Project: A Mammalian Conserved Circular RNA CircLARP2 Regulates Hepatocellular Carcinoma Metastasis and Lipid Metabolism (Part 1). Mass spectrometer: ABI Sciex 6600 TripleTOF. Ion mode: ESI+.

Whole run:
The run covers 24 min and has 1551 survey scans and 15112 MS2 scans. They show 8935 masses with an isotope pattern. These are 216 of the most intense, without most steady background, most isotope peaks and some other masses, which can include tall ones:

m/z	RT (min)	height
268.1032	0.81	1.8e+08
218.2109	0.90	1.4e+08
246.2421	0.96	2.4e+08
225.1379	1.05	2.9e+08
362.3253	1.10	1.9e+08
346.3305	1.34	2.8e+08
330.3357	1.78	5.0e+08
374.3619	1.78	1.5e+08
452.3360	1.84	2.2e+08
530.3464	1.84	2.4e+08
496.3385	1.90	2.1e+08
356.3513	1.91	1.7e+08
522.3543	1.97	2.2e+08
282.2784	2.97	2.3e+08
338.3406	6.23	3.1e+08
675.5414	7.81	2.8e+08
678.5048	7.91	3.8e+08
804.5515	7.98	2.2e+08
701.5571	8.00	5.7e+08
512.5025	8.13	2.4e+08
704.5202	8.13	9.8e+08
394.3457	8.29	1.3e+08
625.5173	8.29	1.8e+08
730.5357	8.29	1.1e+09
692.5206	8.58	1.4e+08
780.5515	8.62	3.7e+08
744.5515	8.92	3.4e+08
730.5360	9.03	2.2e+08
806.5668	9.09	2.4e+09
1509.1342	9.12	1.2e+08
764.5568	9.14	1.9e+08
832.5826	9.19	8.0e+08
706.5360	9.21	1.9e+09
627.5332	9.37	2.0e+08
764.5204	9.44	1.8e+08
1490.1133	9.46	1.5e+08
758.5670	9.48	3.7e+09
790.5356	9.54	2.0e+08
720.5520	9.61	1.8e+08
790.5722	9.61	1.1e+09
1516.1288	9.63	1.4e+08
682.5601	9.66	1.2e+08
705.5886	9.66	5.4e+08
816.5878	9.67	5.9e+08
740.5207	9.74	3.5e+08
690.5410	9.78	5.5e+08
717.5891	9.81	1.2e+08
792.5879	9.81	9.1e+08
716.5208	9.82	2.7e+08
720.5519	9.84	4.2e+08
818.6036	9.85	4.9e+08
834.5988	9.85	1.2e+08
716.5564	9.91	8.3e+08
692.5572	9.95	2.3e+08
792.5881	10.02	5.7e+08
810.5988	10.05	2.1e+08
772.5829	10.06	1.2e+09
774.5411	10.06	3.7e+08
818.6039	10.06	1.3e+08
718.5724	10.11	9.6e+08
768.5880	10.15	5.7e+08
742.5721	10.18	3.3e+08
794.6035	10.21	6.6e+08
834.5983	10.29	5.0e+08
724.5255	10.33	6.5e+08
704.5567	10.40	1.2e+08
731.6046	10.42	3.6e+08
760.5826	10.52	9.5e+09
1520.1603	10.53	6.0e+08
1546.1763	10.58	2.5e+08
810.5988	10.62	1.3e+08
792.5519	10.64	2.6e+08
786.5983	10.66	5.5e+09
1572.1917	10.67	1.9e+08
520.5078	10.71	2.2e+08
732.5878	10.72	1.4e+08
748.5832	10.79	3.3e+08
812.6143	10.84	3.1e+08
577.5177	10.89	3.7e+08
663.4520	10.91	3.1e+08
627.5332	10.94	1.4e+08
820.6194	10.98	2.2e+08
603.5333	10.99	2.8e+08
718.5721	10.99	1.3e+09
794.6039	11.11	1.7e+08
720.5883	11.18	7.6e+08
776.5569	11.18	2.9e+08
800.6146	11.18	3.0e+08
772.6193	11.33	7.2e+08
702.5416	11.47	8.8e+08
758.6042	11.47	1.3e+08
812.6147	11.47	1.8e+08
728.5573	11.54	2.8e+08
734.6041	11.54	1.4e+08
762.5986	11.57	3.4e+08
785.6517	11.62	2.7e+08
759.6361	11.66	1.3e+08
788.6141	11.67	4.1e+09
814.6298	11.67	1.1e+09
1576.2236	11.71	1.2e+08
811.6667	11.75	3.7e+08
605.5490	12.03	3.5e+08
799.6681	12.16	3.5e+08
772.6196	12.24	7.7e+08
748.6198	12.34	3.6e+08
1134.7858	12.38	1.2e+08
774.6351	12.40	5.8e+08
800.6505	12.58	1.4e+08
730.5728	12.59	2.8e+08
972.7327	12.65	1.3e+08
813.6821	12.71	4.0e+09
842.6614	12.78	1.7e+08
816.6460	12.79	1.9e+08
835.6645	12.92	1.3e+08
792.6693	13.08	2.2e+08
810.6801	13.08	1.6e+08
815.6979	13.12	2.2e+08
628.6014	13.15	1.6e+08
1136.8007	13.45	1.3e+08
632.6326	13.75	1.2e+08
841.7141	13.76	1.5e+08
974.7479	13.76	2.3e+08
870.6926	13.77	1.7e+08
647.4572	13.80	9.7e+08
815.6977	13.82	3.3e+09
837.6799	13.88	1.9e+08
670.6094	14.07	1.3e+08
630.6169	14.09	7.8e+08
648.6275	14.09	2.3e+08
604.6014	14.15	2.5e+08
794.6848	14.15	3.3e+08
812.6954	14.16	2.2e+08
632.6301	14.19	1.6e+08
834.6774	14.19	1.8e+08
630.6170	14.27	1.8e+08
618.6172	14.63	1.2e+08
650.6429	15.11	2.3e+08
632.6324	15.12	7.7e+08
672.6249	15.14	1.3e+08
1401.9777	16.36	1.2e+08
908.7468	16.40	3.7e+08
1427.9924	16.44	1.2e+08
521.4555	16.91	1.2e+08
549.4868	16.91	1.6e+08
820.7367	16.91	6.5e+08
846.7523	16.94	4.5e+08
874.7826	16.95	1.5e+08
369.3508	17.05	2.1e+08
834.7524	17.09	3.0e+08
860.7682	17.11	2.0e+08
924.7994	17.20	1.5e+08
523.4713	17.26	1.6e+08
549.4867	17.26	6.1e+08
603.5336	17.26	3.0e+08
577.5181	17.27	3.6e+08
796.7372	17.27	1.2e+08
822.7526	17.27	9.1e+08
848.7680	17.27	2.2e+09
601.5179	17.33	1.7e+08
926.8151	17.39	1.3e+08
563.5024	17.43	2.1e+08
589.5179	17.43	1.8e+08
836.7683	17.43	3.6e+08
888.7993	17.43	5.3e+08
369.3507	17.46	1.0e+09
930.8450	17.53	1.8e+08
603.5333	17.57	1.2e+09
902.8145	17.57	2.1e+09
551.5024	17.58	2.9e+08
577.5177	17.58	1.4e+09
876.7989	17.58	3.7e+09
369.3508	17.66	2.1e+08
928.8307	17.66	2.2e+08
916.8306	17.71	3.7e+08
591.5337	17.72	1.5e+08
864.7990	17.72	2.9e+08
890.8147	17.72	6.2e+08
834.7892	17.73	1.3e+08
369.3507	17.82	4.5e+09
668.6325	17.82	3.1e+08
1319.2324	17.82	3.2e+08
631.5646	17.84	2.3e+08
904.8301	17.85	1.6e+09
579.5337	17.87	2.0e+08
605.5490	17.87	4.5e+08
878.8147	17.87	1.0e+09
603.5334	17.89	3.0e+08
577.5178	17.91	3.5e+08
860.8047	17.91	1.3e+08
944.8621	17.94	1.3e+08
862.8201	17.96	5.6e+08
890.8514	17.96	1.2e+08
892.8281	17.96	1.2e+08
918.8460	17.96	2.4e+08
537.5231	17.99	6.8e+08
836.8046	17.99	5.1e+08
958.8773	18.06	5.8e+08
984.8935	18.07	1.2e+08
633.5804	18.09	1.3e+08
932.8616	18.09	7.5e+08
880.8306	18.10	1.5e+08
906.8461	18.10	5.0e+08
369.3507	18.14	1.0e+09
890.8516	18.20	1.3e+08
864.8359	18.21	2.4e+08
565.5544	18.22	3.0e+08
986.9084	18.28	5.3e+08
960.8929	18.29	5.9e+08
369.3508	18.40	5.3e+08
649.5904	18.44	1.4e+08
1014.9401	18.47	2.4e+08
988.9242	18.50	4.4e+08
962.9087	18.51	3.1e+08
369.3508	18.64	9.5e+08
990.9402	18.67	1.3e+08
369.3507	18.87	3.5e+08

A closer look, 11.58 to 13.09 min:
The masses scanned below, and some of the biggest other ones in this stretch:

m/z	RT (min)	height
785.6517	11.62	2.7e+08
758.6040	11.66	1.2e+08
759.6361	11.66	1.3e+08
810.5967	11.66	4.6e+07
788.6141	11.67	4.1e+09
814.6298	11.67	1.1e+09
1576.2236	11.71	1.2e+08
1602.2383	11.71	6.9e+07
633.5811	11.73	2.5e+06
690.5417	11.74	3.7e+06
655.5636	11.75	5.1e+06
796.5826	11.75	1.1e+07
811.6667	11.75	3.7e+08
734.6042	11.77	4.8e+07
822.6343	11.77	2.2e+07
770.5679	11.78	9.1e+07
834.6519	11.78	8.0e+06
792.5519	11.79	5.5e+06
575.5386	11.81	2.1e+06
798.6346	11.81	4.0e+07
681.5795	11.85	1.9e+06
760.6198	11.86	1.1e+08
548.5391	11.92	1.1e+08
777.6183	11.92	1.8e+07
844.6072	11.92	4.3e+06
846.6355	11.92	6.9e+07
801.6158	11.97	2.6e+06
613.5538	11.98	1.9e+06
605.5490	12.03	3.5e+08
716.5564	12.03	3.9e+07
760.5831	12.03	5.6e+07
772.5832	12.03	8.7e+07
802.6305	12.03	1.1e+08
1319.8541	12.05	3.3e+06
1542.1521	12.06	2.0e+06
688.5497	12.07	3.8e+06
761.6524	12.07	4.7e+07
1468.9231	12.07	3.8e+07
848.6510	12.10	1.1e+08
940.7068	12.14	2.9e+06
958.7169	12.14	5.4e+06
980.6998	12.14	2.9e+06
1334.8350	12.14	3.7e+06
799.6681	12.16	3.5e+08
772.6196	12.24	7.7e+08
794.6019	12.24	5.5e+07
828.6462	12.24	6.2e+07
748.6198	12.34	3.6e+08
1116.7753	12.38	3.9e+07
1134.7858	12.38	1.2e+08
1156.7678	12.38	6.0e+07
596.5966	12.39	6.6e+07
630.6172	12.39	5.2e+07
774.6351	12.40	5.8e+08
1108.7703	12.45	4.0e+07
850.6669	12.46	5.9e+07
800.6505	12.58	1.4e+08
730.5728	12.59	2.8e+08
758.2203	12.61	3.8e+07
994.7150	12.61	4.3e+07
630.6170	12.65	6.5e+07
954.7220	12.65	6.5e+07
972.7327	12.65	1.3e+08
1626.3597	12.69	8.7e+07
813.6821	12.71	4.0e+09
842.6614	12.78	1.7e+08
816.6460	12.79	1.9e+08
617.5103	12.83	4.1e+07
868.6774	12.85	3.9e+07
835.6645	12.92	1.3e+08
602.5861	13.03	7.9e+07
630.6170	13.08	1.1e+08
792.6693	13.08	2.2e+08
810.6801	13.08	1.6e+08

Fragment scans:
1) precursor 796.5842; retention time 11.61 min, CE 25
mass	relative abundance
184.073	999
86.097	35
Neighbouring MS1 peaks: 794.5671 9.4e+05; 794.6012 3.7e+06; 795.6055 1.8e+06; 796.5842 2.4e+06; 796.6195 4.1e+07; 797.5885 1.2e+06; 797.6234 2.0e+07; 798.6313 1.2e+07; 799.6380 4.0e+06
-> Likely formula C45H82NO8P ([M+H]+, ion C45H83NO8P+). Confidence 1.00.
Annotated peaks: 184.073 = C5H15NO4P+

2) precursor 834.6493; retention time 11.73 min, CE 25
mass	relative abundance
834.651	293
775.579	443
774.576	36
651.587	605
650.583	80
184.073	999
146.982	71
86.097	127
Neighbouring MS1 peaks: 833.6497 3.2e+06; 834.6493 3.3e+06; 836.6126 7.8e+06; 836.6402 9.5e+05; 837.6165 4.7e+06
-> Best ion formula, uncertain: C47H91N2NaO6P+. What was isolated is the M+1 isotope of that ion. Confidence 0.81.

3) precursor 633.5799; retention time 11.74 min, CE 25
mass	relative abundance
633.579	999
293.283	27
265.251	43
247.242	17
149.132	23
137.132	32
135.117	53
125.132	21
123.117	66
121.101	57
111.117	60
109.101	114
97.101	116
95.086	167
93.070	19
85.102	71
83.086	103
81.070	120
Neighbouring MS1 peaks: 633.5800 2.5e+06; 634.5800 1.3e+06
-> The ion is C41H77O4+. Confidence 0.94.
Annotated peaks: 81.070 = C6H9+ | 83.086 = C6H11+ | 85.102 = C6H13+ | 93.070 = C7H9+ | 95.086 = C7H11+ | 97.101 = C7H13+ | 109.101 = C8H13+ | 111.117 = C8H15+ | 121.101 = C9H13+ | 123.117 = C9H15+ | 125.132 = C9H17+ | 135.117 = C10H15+ | 137.132 = C10H17+ | 149.132 = C11H17+ | 247.242 = C18H31+ | 633.579 = C41H77O4+ (precursor)

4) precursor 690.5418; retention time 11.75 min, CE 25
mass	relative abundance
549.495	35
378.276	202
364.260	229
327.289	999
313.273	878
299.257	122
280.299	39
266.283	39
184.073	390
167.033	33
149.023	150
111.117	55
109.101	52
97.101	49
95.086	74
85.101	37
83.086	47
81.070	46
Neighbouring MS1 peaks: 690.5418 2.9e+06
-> [M+H]+ of PE O-33:1, C38H76NO7P. Confidence 0.98.
Annotated peaks: 81.070 = C6H9+ | 83.086 = C6H11+ | 95.086 = C7H11+ | 97.101 = C7H13+ | 109.101 = C8H13+ | 111.117 = C8H15+ | 149.023 = C8H5O3+ | 184.073 = C5H15NO4P+ | 299.257 = C18H35O3+ | 313.273 = C19H37O3+ | 327.289 = C20H39O3+ | 364.260 = C18H39NO4P+ | 378.276 = C19H41NO4P+

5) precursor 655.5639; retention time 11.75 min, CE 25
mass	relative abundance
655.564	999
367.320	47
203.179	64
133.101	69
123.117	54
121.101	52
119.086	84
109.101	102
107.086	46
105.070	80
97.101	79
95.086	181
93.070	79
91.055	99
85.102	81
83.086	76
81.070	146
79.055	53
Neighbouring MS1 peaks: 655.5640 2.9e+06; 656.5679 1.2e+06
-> The ion is C41H76NaO4+. Another ion of the same compound would help confirm this. Confidence 0.91.
Annotated peaks: 79.055 = C6H7+ | 81.070 = C6H9+ | 83.086 = C6H11+ | 85.102 = C6H13+ | 91.055 = C7H7+ | 93.070 = C7H9+ | 95.086 = C7H11+ | 97.101 = C7H13+ | 105.070 = C8H9+ | 107.086 = C8H11+ | 109.101 = C8H13+ | 119.086 = C9H11+ | 121.101 = C9H13+ | 123.117 = C9H15+ | 133.101 = C10H13+ | 203.179 = C15H23+ | 367.320 = C23H43O3+ | 655.564 = C41H76NaO4+ (precursor)

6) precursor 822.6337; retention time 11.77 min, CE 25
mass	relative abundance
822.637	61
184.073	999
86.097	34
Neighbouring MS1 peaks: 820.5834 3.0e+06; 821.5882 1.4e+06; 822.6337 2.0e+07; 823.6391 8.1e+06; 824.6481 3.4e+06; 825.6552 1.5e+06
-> [M+H]+ of PC O-40:5, C48H88NO7P. Confidence 0.99.
Annotated peaks: 184.073 = C5H15NO4P+ | 822.637 = C48H89NO7P+ (precursor)

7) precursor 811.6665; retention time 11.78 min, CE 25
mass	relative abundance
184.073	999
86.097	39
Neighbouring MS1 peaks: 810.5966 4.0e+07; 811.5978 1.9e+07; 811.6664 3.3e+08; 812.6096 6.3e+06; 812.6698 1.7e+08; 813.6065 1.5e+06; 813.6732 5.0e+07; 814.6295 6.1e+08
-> [M+H]+ of SM 42:3;O2, C47H91N2O6P. Confidence 0.99.
Annotated peaks: 184.073 = C5H15NO4P+

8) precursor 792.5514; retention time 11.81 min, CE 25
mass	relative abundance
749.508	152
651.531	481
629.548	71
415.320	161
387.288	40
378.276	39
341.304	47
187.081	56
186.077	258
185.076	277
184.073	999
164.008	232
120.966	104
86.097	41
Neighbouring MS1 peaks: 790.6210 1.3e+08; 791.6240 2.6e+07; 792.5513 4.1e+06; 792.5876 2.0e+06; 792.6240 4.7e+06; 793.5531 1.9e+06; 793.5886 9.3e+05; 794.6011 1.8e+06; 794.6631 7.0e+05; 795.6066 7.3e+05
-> The ion is C43H80NNaO8P+. Another ion of the same compound would help confirm this. Confidence 0.96.
Annotated peaks: 86.097 = C5H12N+ | 164.008 = C2H8NNaO4P+ | 341.304 = C21H41O3+ | 387.288 = C23H40NaO3+ | 629.548 = C39H74NaO4+ (C4H6NO4P lost) | 651.531 = C41H72NaO4+ (C2H8NO4P lost) | 749.508 = C41H75NaO8P+ (C2H5N lost)

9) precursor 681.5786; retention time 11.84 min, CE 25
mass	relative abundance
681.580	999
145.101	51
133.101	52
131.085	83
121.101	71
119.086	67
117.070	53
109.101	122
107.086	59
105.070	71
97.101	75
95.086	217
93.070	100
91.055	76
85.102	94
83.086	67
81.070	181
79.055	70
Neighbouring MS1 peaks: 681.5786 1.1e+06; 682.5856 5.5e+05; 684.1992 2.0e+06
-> The ion is C43H78NaO4+. Another ion of the same compound would help confirm this. Confidence 0.97.
Annotated peaks: 79.055 = C6H7+ | 81.070 = C6H9+ | 83.086 = C6H11+ | 85.102 = C6H13+ | 91.055 = C7H7+ | 93.070 = C7H9+ | 95.086 = C7H11+ | 97.101 = C7H13+ | 105.070 = C8H9+ | 107.086 = C8H11+ | 109.101 = C8H13+ | 117.070 = C9H9+ | 119.086 = C9H11+ | 121.101 = C9H13+ | 131.085 = C10H11+ | 133.101 = C10H13+ | 145.101 = C11H13+ | 681.580 = C43H78NaO4+ (precursor)

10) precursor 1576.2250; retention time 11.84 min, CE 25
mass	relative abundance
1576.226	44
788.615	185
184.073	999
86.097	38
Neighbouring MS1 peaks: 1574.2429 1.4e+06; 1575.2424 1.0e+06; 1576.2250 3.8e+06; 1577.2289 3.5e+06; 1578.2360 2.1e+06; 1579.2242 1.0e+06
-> Likely the lipid PC 36:1 (C44H86NO8P, [2M+H]+). Another ion of the same compound would help confirm this. Confidence 0.89.
Annotated peaks: 184.073 = C5H15NO4P+ | 1576.226 = C88H173N2O16P2+ (precursor)

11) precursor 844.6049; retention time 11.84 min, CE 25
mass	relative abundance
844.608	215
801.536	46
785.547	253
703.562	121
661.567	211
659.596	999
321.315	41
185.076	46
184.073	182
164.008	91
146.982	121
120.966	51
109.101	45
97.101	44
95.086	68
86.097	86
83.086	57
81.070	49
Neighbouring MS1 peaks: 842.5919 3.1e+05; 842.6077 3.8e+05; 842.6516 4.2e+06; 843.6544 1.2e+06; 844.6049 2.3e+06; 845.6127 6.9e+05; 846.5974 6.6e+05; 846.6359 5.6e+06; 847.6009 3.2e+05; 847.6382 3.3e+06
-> Likely formula C46H86NO10P ([M+H]+, ion C46H87NO10P+). Confidence 0.98. Likely class: Glycerophospholipids.
Annotated peaks: 81.070 = C6H9+ | 83.086 = C6H11+ | 86.097 = C5H12N+ | 95.086 = C7H11+ | 97.101 = C7H13+ | 109.101 = C8H13+ | 184.073 = C5H15NO4P+ | 321.315 = C22H41O+ | 659.596 = C43H79O4+ (C3H8NO6P lost) | 661.567 = C42H78O3P+ (C4H9NO7 lost) | 703.562 = C40H80O7P+ (C6H7NO3 lost) | 844.608 = C46H87NO10P+ (precursor)

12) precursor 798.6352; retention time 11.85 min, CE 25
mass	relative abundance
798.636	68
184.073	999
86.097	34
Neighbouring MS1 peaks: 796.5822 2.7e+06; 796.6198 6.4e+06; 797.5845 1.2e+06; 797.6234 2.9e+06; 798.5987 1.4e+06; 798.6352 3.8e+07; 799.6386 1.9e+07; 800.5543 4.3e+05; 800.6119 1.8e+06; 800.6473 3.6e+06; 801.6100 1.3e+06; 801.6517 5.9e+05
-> Likely formula C46H88NO7P ([M+H]+, ion C46H89NO7P+). Confidence 0.99.
Annotated peaks: 184.073 = C5H15NO4P+ | 798.636 = C46H89NO7P+ (precursor)

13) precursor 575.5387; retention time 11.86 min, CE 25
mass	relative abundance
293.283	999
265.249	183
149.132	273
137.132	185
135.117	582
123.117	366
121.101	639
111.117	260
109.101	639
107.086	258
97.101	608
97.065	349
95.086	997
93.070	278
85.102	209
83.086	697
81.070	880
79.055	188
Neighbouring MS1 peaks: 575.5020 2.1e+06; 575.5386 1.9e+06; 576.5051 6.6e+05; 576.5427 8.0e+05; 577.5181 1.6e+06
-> Best ion formula, uncertain: C38H71O3+. Confidence 0.52. The spectrum may be mixed.
Annotated peaks: 79.055 = C6H7+ | 81.070 = C6H9+ | 83.086 = C6H11+ | 85.102 = C6H13+ | 93.070 = C7H9+ | 95.086 = C7H11+ | 97.065 = C6H9O+ | 97.101 = C7H13+ | 107.086 = C8H11+ | 109.101 = C8H13+ | 111.117 = C8H15+ | 121.101 = C9H13+ | 123.117 = C9H15+ | 135.117 = C10H15+ | 137.132 = C10H17+ | 149.132 = C11H17+ | 293.283 = C20H37O+

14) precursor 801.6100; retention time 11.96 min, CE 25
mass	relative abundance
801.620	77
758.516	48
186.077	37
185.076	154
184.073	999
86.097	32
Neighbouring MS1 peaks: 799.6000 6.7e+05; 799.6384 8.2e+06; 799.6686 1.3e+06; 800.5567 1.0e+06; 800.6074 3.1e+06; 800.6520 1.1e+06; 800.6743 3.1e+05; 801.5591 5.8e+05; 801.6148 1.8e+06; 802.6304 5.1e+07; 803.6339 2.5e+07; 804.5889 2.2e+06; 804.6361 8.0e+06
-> A weak lead: PC 34:1, C42H82NO8P, [M+CH3CN+H]+. Another ion of the same compound would help confirm this. Confidence 0.54.
Annotated peaks: 184.073 = C5H15NO4P+ | 801.620 = C44H86N2O8P+ (precursor)

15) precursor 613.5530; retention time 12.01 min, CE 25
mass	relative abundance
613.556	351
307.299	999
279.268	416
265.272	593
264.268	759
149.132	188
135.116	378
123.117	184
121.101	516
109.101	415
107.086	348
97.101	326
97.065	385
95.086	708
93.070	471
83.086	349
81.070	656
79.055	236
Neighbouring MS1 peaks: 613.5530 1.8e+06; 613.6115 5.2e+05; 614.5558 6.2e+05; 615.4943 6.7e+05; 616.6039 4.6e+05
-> Best ion formula, uncertain: C41H73O3+. Another ion of the same compound would help confirm this. Confidence 0.78.
Annotated peaks: 79.055 = C6H7+ | 81.070 = C6H9+ | 83.086 = C6H11+ | 93.070 = C7H9+ | 95.086 = C7H11+ | 97.065 = C6H9O+ | 97.101 = C7H13+ | 107.086 = C8H11+ | 109.101 = C8H13+ | 121.101 = C9H13+ | 123.117 = C9H15+ | 135.116 = C10H15+ | 149.132 = C11H17+ | 279.268 = C19H35O+ | 307.299 = C21H39O+ | 613.556 = C41H73O3+ (precursor)

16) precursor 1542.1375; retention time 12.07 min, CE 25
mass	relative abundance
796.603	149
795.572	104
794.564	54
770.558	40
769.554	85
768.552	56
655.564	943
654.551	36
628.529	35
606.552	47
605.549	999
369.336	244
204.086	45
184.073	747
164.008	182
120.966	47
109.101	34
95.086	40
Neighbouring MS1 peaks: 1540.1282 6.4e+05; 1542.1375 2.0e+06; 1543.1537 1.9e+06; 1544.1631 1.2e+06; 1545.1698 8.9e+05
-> Best ion formula, uncertain: C84H164N2NaO16P2+. Another ion of the same compound would help confirm this. Some main peaks are unassigned, so the spectrum may be mixed.

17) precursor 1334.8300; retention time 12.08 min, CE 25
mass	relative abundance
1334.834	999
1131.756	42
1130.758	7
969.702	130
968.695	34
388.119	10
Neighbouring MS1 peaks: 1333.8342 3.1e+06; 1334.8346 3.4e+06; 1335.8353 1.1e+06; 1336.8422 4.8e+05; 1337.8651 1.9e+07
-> Tentatively CCCCCCCCCCCCCC=CC(O)C(COC1OC(CO)C(OC2OC(CO)C(O)C(OC3OC(CO)C(O)C(OC4OC(CO)C(O)C(O)C4O)C3NC(C)=O)C2O)C(O)C1O)NC(=O)CCCCCCCCCCCCCCCCCCCCC or a related isomer (C66H122N2O23, [M+Na]+). What was isolated is the M+1 isotope of that ion. Confidence 0.51.

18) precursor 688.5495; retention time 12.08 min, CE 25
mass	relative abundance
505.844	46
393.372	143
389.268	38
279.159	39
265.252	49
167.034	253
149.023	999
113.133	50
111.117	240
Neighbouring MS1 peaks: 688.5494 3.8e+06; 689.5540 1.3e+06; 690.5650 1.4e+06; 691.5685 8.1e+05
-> Small ions: 149.023 C8H5O3+, 111.117 C8H15+. Possible markers: 149.023 (phthalate).

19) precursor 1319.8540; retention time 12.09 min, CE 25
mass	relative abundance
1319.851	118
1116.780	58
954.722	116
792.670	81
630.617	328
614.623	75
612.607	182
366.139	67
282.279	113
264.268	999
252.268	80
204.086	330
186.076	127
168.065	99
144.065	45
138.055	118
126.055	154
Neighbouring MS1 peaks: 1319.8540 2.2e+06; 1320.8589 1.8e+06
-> Tentatively GA1 d18:1/24:1, CCCCCCCCC=CCCCCCCCCCCCCCC(=O)NC(COC1OC(CO)C(OC2OC(CO)C(OC3OC(CO)C(O)C(OC4OC(CO)C(O)C(O)C4O)C3NC(C)=O)C(O)C2O)C(O)C1O)C(O)C=CCCCCCCCCCCCCC or a related isomer (C68H124N2O23, [M+H-H2O]+). Confidence 0.52. Likely class: Sphingolipids.
Annotated peaks: 126.055 = C6H8NO2+ | 138.055 = C7H8NO2+ | 144.065 = C6H10NO3+ | 168.065 = C8H10NO3+ | 186.076 = C8H12NO4+ | 204.086 = C8H14NO5+ | 252.268 = C17H34N+ | 264.268 = C18H34N+ | 282.279 = C18H36NO+ | 366.139 = C14H24NO10+ | 1116.780 = C60H110NO17+ | 1319.851 = C68H123N2O22+ (precursor)

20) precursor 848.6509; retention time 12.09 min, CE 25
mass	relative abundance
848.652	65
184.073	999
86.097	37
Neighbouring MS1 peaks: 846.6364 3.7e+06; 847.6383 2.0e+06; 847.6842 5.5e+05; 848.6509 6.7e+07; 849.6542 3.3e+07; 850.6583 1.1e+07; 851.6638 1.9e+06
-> Likely formula C50H90NO7P ([M+H]+, ion C50H91NO7P+). Confidence 0.84.
Annotated peaks: 184.073 = C5H15NO4P+ | 848.652 = C50H91NO7P+ (precursor)

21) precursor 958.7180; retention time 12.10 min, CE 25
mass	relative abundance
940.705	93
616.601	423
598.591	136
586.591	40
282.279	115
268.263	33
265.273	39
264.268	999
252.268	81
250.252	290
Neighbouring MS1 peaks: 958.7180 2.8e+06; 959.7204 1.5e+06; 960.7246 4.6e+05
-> A weak lead: Hex2Cer 41:2;O2, C53H99NO13, [M+H]+. Confidence 0.53.
Annotated peaks: 250.252 = C17H32N+ | 252.268 = C17H34N+ | 264.268 = C18H34N+ | 282.279 = C18H36NO+ | 598.591 = C41H76NO+ | 616.601 = C41H78NO2+

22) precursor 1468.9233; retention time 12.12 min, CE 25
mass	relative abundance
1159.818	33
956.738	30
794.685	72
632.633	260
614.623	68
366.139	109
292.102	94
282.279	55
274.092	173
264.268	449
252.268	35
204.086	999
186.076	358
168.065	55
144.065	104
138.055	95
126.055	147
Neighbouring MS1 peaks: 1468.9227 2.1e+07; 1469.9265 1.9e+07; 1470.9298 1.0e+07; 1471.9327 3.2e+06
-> Tentatively GM2 d18:1/24:0, CCCCCCCCCCCCCC=CC(O)C(COC1OC(CO)C(OC2OC(CO)C(OC3OC(CO)C(O)C(O)C3NC(C)=O)C(OC3(C(=O)O)CC(O)C(NC(C)=O)C(C(O)C(O)CO)O3)C2O)C(O)C1O)NC(=O)CCCCCCCCCCCCCCCCCCCCCCC or a related isomer (C73H133N3O26, [M+H]+). Confidence 0.53.
Chance of each structure for C73H133N3O26 [M+H]+: GM2 d18:1/24:0, CCCCCCCCCCCCCC=CC(O)C(COC1OC(CO)C(OC2OC(CO)C(OC3OC(CO)C(O)C(O)C3NC(C)=O)C(OC3(C(=O)O)CC(O)C(NC(C)=O)C(C(O)C(O)CO)O3)C2O)C(O)C1O)NC(=O)CCCCCCCCCCCCCCCCCCCCCCC, p=0.37 | other, p=0.63
Annotated peaks: 126.055 = C6H8NO2+ | 138.055 = C7H8NO2+ | 144.065 = C6H10NO3+ | 168.065 = C8H10NO3+ | 186.076 = C8H12NO4+ | 204.086 = C8H14NO5+ | 264.268 = C18H34N+ | 274.092 = C11H16NO7+ | 282.279 = C18H36NO+ | 292.102 = C11H18NO8+ | 366.139 = C14H24NO10+

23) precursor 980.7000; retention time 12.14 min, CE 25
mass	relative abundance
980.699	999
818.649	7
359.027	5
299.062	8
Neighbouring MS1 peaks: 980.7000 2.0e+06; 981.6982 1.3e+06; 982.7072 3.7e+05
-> Elutes with scan 21, and the two masses fit one molecule, C53H99NO13, as [M+H]+ there and [M+Na]+ here. [M+Na]+ of Hex2Cer 41:2;O2, C53H99NO13. Another ion of the same compound would help confirm this. Confidence 0.91.
Annotated peaks: 299.062 = C9H15O11+ | 818.649 = C47H89NNaO8+ (C6H10O5 lost) | 980.699 = C53H99NNaO13+ (precursor)

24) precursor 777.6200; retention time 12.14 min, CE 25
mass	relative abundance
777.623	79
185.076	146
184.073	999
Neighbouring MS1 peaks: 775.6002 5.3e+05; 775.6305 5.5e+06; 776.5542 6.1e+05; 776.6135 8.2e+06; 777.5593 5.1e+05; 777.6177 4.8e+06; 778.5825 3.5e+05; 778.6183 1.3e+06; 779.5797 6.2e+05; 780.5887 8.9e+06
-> Likely the lipid PC 35:0 (C43H86NO8P, [M+H]+). What was isolated is the M+1 isotope of that ion. Confidence 0.76.

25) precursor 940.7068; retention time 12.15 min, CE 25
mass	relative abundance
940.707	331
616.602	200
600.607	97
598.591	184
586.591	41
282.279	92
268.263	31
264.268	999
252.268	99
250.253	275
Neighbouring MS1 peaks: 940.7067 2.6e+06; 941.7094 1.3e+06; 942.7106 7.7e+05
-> Appears at about the same time as scan 21, and together they fit one molecule, C53H99NO13, as [M+H]+ there and [M+H-H2O]+ here. The ion is then C53H98NO12+.
Annotated peaks: 250.253 = C17H32N+ | 252.268 = C17H34N+ | 264.268 = C18H34N+ | 282.279 = C18H36NO+ | 586.591 = C40H76NO+ | 598.591 = C41H76NO+ | 600.607 = C41H78NO+ | 616.602 = C41H78NO2+ | 940.707 = C53H98NO12+ (precursor)

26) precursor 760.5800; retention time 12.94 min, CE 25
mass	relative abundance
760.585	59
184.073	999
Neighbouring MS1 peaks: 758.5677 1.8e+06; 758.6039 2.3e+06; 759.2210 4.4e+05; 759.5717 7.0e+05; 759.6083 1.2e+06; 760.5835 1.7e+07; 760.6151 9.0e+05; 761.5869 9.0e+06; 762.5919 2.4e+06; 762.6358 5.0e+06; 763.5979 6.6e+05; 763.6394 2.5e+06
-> Likely formula C42H82NO8P ([M+H]+, ion C42H83NO8P+). Confidence 0.94.
Annotated peaks: 184.073 = C5H15NO4P+ | 760.585 = C42H83NO8P+ (precursor)

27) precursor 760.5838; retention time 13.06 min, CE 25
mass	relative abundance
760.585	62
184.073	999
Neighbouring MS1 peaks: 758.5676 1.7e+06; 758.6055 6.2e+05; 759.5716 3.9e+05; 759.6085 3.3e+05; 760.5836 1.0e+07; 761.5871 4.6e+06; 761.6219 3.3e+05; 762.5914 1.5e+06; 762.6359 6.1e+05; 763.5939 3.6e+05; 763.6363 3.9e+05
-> Likely formula C42H82NO8P ([M+H]+, ion C42H83NO8P+). Confidence 0.94.
Annotated peaks: 184.073 = C5H15NO4P+ | 760.585 = C42H83NO8P+ (precursor)

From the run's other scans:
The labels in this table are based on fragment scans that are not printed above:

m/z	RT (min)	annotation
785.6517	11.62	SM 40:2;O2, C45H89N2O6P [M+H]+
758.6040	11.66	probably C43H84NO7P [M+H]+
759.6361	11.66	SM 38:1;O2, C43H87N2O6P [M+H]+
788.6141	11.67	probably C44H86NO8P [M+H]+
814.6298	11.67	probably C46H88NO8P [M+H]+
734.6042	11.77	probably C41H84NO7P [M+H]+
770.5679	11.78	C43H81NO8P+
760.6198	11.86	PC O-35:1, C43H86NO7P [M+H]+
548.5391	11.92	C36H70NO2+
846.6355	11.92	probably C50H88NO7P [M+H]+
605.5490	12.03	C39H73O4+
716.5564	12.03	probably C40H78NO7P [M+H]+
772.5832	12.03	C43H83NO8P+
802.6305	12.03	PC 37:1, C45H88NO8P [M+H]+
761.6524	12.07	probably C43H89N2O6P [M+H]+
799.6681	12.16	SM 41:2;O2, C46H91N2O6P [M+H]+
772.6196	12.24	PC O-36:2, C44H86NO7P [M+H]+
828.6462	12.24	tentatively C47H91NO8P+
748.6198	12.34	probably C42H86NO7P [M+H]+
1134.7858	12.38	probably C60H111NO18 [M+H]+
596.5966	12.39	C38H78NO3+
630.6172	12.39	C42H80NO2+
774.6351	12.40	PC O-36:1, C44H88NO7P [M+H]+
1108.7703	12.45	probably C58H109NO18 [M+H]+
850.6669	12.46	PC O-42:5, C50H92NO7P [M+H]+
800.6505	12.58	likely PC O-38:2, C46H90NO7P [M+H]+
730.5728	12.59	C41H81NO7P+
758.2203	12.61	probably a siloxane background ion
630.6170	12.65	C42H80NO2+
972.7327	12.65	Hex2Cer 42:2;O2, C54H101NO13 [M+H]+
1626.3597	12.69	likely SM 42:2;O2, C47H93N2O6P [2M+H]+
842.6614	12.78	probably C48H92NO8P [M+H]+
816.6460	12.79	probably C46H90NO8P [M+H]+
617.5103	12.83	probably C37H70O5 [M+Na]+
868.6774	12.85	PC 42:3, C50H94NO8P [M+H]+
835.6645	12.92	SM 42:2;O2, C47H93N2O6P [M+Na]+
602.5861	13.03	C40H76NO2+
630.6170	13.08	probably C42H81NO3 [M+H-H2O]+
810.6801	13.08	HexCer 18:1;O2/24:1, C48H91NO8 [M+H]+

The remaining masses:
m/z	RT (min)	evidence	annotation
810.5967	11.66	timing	probably [M+Na]+ of the molecule that gives 788.6141 (C44H86NO8P)
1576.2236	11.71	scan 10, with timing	probably [2M+H]+ of the molecule that gives 788.6141 (C44H86NO8P)
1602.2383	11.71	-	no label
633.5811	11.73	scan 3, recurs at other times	C41H77O4+ (perhaps background, or a peak's tail)
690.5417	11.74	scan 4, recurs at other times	PE O-33:1, C38H76NO7P [M+H]+ (perhaps background, or a peak's tail)
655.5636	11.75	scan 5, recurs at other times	probably C41H76NaO4+ (perhaps background, or a peak's tail)
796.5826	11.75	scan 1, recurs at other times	probably C45H82NO8P [M+H]+ (perhaps background, or a peak's tail)
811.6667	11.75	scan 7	SM 42:3;O2, C47H91N2O6P [M+H]+
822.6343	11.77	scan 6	PC O-40:5, C48H88NO7P [M+H]+
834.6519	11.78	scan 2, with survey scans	probably an isotope peak of 833.6495
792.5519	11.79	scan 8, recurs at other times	probably C43H80NNaO8P+ (perhaps background, or a peak's tail)
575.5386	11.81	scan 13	tentatively C38H71O3+ (the spectrum may be mixed)
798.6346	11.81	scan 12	probably C46H88NO7P [M+H]+
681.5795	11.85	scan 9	probably C43H78NaO4+
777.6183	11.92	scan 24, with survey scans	probably an isotope peak of 776.6147
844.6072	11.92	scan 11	probably C46H86NO10P [M+H]+
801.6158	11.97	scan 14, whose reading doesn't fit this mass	no label
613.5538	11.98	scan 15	tentatively C41H73O3+
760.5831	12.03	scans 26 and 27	probably C42H82NO8P [M+H]+
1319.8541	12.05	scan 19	tentatively GA1 d18:1/24:1 or an isomer, C68H124N2O23 [M+H-H2O]+
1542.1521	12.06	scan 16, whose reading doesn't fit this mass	no label
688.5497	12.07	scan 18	no label
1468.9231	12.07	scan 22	tentatively GM2 d18:1/24:0 or an isomer, C73H133N3O26 [M+H]+
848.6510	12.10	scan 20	probably C50H90NO7P [M+H]+
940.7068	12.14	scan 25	probably C53H99NO13 [M+H-H2O]+
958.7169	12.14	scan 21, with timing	probably [M+H]+ of the molecule that gives 980.6998 (likely Hex2Cer 41:2;O2)
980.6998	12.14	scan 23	likely Hex2Cer 41:2;O2, C53H99NO13 [M+Na]+
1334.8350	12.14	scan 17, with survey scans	probably an isotope peak of 1333.8314
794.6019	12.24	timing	probably [M+Na]+ of the molecule that gives 772.6196 (PC O-36:2)
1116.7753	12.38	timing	probably [M+H-H2O]+ of the molecule that gives 1134.7858 (C60H111NO18)
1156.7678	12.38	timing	probably [M+Na]+ of the molecule that gives 1134.7858 (C60H111NO18)
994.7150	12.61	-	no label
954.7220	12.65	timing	probably [M+H-H2O]+ of the molecule that gives 972.7327 (Hex2Cer 42:2;O2)
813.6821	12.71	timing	probably [M+H]+ of the molecule that gives 1626.3597 (likely SM 42:2;O2)
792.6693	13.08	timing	probably [M+H-H2O]+ of the molecule that gives 810.6801 (HexCer 18:1;O2/24:1)

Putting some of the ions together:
- At 11.67 min, 3 masses probably come from one molecule, C44H86NO8P: 788.6141 [M+H]+, 810.5967 [M+Na]+ and 1576.2236 [2M+H]+.
- At 12.14 min, 2 masses probably come from one molecule, likely Hex2Cer 41:2;O2 (C53H99NO13): 980.6998 [M+Na]+ and 958.7169 [M+H]+.
- At 12.24 min, 2 masses probably come from one molecule, PC O-36:2 (C44H86NO7P): 772.6196 [M+H]+ and 794.6019 [M+Na]+.
- At 12.38 min, 3 masses probably come from one molecule, C60H111NO18: 1134.7858 [M+H]+, 1156.7678 [M+Na]+ and 1116.7753 [M+H-H2O]+.
- At 12.65 min, 2 masses probably come from one molecule, Hex2Cer 42:2;O2 (C54H101NO13): 972.7327 [M+H]+ and 954.7220 [M+H-H2O]+.
- At 12.69 min, 2 masses probably come from one molecule, likely SM 42:2;O2 (C47H93N2O6P): 1626.3597 [2M+H]+ and 813.6821 [M+H]+.
- At 13.08 min, 2 masses probably come from one molecule, HexCer 18:1;O2/24:1 (C48H91NO8): 810.6801 [M+H]+ and 792.6693 [M+H-H2O]+.